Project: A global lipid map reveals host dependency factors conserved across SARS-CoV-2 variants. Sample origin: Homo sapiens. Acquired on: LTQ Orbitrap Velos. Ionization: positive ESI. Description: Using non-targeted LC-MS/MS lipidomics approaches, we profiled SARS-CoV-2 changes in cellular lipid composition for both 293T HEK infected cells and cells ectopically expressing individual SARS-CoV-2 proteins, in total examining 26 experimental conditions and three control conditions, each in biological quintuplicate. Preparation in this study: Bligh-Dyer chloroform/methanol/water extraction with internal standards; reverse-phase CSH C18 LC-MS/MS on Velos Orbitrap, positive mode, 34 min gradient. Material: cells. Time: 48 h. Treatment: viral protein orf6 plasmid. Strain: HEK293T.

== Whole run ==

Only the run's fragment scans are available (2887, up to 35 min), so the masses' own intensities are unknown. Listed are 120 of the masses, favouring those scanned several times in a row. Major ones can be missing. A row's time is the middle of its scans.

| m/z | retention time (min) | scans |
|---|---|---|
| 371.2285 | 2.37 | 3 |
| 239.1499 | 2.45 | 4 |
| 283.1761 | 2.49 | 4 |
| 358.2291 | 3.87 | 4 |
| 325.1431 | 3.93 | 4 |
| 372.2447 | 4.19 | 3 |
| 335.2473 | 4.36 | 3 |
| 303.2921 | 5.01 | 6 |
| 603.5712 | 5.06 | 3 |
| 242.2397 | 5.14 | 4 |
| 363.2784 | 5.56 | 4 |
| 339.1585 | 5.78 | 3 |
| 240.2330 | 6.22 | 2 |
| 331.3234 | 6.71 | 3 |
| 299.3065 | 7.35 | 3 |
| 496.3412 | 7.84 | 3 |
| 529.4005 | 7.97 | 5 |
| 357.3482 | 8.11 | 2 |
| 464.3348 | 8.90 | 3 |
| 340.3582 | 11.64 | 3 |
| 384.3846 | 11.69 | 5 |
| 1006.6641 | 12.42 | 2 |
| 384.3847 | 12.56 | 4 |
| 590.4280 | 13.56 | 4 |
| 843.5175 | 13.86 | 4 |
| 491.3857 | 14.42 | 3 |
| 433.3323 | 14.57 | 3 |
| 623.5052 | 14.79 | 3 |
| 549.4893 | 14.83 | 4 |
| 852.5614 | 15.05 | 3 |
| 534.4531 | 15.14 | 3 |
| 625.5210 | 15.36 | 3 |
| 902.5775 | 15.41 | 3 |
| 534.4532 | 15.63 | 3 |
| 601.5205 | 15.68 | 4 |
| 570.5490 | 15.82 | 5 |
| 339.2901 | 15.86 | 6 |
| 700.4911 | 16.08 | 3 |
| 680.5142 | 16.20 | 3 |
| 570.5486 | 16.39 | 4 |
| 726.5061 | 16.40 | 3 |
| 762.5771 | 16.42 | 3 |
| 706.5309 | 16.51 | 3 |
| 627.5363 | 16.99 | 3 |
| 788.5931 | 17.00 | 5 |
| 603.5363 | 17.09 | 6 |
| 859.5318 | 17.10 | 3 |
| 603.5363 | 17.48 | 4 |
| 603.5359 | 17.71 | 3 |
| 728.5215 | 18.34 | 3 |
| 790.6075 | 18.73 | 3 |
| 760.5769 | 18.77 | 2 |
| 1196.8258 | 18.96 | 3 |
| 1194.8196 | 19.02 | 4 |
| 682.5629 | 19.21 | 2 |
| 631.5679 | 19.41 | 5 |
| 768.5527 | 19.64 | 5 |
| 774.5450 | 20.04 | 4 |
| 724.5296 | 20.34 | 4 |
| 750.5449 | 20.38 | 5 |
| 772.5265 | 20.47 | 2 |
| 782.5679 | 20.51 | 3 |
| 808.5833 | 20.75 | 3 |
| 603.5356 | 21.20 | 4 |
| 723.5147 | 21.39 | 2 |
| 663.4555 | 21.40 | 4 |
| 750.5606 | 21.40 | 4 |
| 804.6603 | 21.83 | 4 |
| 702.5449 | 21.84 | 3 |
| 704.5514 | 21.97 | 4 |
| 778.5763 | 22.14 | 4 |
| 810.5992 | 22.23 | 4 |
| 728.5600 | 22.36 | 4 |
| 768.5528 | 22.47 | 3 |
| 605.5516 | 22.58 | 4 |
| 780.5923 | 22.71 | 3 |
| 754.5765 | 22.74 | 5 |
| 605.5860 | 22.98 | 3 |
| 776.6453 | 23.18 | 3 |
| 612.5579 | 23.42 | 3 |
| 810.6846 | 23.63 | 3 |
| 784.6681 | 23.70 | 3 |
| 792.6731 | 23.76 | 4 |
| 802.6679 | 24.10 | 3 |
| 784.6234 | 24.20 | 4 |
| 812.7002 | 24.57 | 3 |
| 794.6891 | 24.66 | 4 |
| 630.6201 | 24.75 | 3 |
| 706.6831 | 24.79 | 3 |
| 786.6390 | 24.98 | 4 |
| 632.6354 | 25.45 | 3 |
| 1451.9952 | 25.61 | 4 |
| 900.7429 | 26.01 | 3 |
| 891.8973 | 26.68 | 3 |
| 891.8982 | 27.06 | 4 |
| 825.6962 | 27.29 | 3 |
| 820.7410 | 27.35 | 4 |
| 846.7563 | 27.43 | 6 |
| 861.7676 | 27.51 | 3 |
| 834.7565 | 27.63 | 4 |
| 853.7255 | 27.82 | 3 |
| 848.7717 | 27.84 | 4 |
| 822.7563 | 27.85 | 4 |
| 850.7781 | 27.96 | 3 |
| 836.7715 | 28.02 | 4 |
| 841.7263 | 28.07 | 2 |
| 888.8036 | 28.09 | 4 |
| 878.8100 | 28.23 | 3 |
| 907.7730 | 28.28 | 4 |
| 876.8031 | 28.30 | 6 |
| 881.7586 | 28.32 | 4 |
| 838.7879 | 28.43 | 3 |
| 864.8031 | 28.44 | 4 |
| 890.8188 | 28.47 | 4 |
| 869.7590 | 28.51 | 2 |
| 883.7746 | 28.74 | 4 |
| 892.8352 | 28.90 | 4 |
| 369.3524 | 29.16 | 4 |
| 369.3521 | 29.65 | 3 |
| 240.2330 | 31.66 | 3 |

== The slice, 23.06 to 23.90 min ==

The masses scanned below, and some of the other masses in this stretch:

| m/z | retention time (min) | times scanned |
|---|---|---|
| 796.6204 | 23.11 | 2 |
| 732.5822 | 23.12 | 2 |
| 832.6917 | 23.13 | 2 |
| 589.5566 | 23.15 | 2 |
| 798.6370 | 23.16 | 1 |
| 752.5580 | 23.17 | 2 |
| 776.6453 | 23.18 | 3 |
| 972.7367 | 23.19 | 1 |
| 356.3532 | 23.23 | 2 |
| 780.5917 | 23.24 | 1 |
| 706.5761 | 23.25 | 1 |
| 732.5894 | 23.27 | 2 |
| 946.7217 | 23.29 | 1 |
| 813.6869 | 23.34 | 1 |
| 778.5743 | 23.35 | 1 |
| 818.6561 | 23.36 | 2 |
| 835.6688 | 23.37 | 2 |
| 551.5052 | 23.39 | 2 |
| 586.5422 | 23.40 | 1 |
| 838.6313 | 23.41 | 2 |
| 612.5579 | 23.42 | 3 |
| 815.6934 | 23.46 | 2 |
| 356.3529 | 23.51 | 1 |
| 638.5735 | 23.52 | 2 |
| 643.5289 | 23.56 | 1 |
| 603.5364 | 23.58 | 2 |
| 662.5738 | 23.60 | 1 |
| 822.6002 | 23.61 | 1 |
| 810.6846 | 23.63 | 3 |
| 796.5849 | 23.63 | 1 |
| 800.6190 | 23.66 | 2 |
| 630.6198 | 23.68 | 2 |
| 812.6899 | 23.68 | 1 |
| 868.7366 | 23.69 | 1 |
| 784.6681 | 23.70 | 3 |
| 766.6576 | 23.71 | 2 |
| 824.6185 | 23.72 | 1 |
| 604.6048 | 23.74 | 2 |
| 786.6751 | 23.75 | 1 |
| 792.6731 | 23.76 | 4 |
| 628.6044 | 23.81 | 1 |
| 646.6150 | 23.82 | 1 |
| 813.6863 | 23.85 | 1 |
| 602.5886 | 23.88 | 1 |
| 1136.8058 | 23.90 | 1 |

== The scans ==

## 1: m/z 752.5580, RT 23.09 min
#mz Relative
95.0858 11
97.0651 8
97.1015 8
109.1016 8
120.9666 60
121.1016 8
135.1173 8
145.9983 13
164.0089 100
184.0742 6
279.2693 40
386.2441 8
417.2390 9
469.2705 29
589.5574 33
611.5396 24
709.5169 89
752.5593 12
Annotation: Ion formula probably C41H80NNaO7P+. (p = 0.90). Likely class: Glycerophospholipids. A better scan would help confirm this.
Fragment ions:
m/z 752.5593 precursor
m/z 709.5169 C39H75NaO7P+ loss of C2H5N
m/z 611.5396 C39H72NaO3+ loss of C2H8NO4P
m/z 589.5574 C39H73O3+ loss of C2H7NNaO4P
m/z 469.2705 C23H43NaO6P+
m/z 417.2390 C19H39NaO6P+
m/z 386.2441 C18H38NNaO4P+
m/z 279.2693 C19H35O+
m/z 164.0089 C2H8NNaO4P+
m/z 145.9983 C2H6NNaO3P+
m/z 135.1173 C10H15+
m/z 121.1016 C9H13+
m/z 109.1016 C8H13+
m/z 97.1015 C7H13+
m/z 97.0651 C6H9O+
m/z 95.0858 C7H11+

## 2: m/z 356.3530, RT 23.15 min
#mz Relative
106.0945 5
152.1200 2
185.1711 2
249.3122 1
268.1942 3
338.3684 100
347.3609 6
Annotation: Ion formula probably C22H46NO2+. Much of the strong signal is not assigned to this ion.

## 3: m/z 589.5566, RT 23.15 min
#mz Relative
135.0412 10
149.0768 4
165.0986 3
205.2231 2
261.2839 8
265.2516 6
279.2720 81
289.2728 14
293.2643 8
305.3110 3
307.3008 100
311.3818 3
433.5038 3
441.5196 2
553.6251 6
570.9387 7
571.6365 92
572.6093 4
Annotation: Ion formula probably C39H73O3+. Much of the strong signal is not assigned to this ion.

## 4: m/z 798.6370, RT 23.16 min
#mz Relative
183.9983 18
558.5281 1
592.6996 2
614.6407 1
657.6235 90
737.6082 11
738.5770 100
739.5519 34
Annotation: Ion formula probably C46H89NO7P+.

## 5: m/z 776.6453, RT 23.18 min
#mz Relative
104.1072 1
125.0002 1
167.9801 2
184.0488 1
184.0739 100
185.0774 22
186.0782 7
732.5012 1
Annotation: Probably PC O-36:1, C44H88NO7P, as [M+H]+. What was isolated is the M+2 isotope of that ion. (p = 0.78)

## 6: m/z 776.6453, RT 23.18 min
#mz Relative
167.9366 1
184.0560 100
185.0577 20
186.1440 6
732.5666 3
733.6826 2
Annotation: Ion formula probably C44H89NO7P+. What was isolated is the M+2 isotope of that ion.

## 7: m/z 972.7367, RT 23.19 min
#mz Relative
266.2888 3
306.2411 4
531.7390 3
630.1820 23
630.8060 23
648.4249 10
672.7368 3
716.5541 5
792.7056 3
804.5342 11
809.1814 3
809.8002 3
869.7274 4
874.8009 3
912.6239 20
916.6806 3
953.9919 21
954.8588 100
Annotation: Ion formula probably C54H102NO13+. A better scan would help confirm this. Much of the strong signal is not assigned to this ion.

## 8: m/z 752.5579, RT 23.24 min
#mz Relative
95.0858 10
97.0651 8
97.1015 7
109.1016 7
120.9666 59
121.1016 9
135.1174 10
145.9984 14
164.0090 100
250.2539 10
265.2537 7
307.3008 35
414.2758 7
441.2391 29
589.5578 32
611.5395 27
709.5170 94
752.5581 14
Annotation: Likely formula C41H80NO7P ([M+Na]+, ion C41H80NNaO7P+). (p = 0.78). Likely class: Glycerophospholipids. A better scan would help confirm this.
Fragment ions:
m/z 752.5581 precursor
m/z 709.5170 C39H75NaO7P+ loss of C2H5N
m/z 611.5395 C39H72NaO3+ loss of C2H8NO4P
m/z 589.5578 C39H73O3+ loss of C2H7NNaO4P
m/z 441.2391 C21H39NaO6P+
m/z 414.2758 C20H42NNaO4P+
m/z 307.3008 C21H39O+
m/z 265.2537 C18H33O+
m/z 250.2539 C17H32N+
m/z 164.0090 C2H8NNaO4P+
m/z 145.9984 C2H6NNaO3P+
m/z 135.1174 C10H15+
m/z 121.1016 C9H13+
m/z 109.1016 C8H13+
m/z 97.1015 C7H13+
m/z 97.0651 C6H9O+
m/z 95.0858 C7H11+

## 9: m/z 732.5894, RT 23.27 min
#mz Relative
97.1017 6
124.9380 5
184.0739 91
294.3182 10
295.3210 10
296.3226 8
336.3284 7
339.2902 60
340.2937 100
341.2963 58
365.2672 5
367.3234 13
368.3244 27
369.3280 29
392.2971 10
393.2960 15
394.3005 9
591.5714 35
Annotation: Ion formula probably C41H83NO7P+. (p = 0.81). Likely class: Glycerophospholipids.
Fragment ions:
m/z 591.5714 C39H75O3+ loss of C2H8NO4P
m/z 392.2971 C27H38NO+
m/z 367.3234 C26H41N+•
m/z 339.2902 C21H39O3+
m/z 336.3284 C22H42NO+
m/z 184.0739 C5H15NO4P+
m/z 97.1017 C7H13+

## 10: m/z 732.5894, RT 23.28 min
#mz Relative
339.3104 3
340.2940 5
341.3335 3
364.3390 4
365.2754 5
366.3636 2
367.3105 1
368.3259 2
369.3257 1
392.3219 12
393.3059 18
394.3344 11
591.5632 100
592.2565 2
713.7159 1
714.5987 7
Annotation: Likely formula C41H82NO7P ([M+H]+, ion C41H83NO7P+). A better scan would help confirm this. (p = 0.75).
Fragment ions:
m/z 394.3344 C24H44NO3+

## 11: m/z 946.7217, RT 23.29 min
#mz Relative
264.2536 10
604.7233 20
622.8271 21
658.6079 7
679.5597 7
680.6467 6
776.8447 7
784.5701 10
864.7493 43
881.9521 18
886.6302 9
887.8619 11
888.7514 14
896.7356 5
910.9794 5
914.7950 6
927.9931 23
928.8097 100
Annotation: Ion formula probably C52H100NO13+. A better scan would help confirm this. Much of the strong signal is not assigned to this ion.

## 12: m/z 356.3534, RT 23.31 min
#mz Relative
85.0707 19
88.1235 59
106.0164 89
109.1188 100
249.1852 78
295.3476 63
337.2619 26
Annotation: Ion formula probably C22H46NO2+. Much of the strong signal is not assigned to this ion.

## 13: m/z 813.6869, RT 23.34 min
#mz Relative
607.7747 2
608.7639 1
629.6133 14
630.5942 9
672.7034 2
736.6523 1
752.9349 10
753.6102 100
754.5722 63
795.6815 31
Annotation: Ion formula probably C47H94N2O6P+. A better scan would help confirm this.

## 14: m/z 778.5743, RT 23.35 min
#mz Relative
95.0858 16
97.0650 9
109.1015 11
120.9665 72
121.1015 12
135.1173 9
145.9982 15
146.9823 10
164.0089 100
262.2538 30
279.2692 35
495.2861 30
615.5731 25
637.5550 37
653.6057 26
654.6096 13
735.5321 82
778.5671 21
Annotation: Likely formula C43H82NO7P ([M+Na]+, ion C43H82NNaO7P+). (p = 0.78).
Fragment ions:
m/z 778.5671 precursor
m/z 735.5321 C41H77NaO7P+ loss of C2H5N
m/z 615.5731 C41H75O3+ loss of C2H7NNaO4P
m/z 495.2861 C25H45NaO6P+
m/z 279.2692 C19H35O+
m/z 262.2538 C18H32N+
m/z 164.0089 C2H8NNaO4P+
m/z 146.9823 C2H5NaO4P+
m/z 145.9982 C2H6NNaO3P+
m/z 135.1173 C10H15+
m/z 121.1015 C9H13+
m/z 109.1015 C8H13+
m/z 97.0650 C6H9O+
m/z 95.0858 C7H11+

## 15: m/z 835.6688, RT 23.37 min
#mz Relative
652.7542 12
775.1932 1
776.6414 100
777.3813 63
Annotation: Probably SM 42:2;O2, C47H93N2O6P, as [M+Na]+. A better scan would help confirm this. (p = 0.89)

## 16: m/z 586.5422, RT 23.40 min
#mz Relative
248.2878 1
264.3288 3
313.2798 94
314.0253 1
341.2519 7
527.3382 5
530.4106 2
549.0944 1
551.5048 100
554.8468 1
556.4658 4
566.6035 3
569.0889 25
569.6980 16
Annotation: Ion formula probably C35H72NO5+.

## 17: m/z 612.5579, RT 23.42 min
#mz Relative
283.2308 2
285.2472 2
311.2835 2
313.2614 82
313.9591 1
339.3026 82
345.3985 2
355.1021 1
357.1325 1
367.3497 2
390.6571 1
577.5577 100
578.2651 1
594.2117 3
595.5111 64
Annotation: The ion is C37H74NO5+. A better scan would help confirm this. Much of the strong signal is not assigned to this ion.

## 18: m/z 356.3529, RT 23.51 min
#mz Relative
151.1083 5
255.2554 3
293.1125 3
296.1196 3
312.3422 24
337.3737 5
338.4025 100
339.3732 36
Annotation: The ion is C22H46NO2+. Much of the strong signal is not assigned to this ion.

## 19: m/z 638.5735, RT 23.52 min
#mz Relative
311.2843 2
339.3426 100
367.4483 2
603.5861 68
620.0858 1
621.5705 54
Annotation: Ion formula probably C39H76NO5+. A better scan would help confirm this. Much of the strong signal is not assigned to this ion.

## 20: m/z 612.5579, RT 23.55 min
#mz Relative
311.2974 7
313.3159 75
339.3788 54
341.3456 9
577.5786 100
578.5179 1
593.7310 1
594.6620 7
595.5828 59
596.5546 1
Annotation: The ion is C37H74NO5+. A better scan would help confirm this. Much of the strong signal is not assigned to this ion.

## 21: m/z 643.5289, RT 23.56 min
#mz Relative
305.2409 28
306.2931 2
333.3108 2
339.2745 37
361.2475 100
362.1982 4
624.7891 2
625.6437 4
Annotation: Ion formula probably C39H72NaO5+. A better scan would help confirm this.

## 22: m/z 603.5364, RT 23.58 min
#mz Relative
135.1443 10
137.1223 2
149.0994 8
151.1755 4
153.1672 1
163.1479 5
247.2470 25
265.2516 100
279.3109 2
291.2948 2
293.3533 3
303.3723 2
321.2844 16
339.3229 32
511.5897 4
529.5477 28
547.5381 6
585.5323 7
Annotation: The ion is C39H71O4+.

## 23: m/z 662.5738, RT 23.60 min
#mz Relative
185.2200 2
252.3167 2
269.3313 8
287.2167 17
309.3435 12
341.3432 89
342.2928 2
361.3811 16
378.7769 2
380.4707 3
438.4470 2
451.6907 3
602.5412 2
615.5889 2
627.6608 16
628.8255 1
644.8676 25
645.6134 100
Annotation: The ion is C41H76NO5+. A better scan would help confirm this. Much of the strong signal is not assigned to this ion.

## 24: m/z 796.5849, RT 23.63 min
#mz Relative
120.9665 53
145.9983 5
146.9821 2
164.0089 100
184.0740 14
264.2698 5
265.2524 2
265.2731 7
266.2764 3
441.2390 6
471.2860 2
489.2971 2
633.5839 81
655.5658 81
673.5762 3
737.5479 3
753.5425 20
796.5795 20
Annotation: Ion formula probably C43H84NNaO8P+. (p = 0.71).
Fragment ions:
m/z 796.5795 precursor
m/z 753.5425 C41H79NaO8P+ loss of C2H5N
m/z 655.5658 C41H76NaO4+ loss of C2H8NO4P
m/z 633.5839 C41H77O4+ loss of C2H7NNaO4P
m/z 441.2390 C21H39NaO6P+
m/z 264.2698 C18H34N+
m/z 164.0089 C2H8NNaO4P+
m/z 145.9983 C2H6NNaO3P+

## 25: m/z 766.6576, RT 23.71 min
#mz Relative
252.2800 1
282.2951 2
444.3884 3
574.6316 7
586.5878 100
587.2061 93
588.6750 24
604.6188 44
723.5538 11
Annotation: The ion is C46H88NO7+. A better scan would help confirm this.

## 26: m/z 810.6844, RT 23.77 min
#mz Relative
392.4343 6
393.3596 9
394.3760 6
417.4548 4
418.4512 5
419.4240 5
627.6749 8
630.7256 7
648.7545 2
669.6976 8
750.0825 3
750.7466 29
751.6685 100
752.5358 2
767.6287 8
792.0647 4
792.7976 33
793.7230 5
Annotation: Ion formula probably C48H92NO8+. A better scan would help confirm this. (p = 0.73)

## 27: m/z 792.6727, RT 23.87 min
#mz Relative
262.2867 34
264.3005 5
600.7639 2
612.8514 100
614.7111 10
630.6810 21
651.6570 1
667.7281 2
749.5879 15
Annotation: The ion is C48H90NO7+. A better scan would help confirm this. Much of the strong signal is not assigned to this ion.

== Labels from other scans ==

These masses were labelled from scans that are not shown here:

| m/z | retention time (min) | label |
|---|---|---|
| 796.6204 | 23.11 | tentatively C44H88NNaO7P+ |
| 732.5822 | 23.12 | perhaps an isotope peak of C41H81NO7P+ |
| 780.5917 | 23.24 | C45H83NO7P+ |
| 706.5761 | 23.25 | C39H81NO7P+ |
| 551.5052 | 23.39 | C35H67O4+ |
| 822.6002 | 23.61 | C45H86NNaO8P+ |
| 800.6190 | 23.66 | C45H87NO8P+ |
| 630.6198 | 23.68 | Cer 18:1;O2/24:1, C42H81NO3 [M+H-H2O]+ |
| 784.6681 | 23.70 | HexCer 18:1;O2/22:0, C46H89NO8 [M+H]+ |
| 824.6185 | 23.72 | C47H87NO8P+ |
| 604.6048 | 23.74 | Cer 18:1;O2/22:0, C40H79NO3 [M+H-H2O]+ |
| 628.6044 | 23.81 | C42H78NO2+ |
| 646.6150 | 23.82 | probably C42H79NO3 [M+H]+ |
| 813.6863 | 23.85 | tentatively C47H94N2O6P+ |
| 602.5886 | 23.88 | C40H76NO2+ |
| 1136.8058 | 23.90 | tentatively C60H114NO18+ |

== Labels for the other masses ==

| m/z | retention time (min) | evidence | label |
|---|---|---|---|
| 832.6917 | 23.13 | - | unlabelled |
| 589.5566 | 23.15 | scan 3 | tentatively C39H73O3+ (the spectrum may be mixed) |
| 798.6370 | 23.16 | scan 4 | tentatively C46H89NO7P+ |
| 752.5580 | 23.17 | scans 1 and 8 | probably C41H80NO7P [M+Na]+ |
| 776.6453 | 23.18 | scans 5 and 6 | perhaps an isotope peak of C44H89NO7P+ |
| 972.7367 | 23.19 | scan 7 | tentatively C54H102NO13+ (the spectrum may be mixed) |
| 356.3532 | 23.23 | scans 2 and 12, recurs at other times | tentatively C22H46NO2+ (the spectrum may be mixed) (perhaps background, or a peak's tail) |
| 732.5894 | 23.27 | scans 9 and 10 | probably C41H82NO7P [M+H]+ |
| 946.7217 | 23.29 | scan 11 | tentatively C52H100NO13+ (the spectrum may be mixed) |
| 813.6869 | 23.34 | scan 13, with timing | probably [M+H]+ of the molecule that gives 835.6688 (likely SM 42:2;O2) |
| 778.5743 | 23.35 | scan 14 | probably C43H82NO7P [M+Na]+ |
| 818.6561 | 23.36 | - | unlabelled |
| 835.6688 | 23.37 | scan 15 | likely SM 42:2;O2, C47H93N2O6P [M+Na]+ |
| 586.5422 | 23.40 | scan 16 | tentatively C35H72NO5+ |
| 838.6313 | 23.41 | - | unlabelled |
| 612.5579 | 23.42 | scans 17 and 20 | probably C37H74NO5+ (the spectrum may be mixed) |
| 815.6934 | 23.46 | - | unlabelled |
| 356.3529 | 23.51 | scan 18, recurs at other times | probably C22H46NO2+ (the spectrum may be mixed) (perhaps background, or a peak's tail) |
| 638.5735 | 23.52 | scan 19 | tentatively C39H76NO5+ (the spectrum may be mixed) |
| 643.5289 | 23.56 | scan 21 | tentatively C39H72NaO5+ |
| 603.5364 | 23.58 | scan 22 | probably C39H71O4+ |
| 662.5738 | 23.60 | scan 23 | probably C41H76NO5+ (the spectrum may be mixed) |
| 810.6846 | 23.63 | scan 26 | tentatively C48H92NO8+ |
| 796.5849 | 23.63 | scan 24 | tentatively C43H84NNaO8P+ |
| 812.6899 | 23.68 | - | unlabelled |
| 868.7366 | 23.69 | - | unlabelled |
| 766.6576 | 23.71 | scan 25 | probably C46H88NO7+ |
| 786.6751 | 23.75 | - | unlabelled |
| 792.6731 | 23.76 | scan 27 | probably C48H90NO7+ (the spectrum may be mixed) |

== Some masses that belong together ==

- At 23.37 min, 2 masses probably come from one molecule, likely SM 42:2;O2 (C47H93N2O6P): 835.6688 [M+Na]+ and 813.6869 [M+H]+.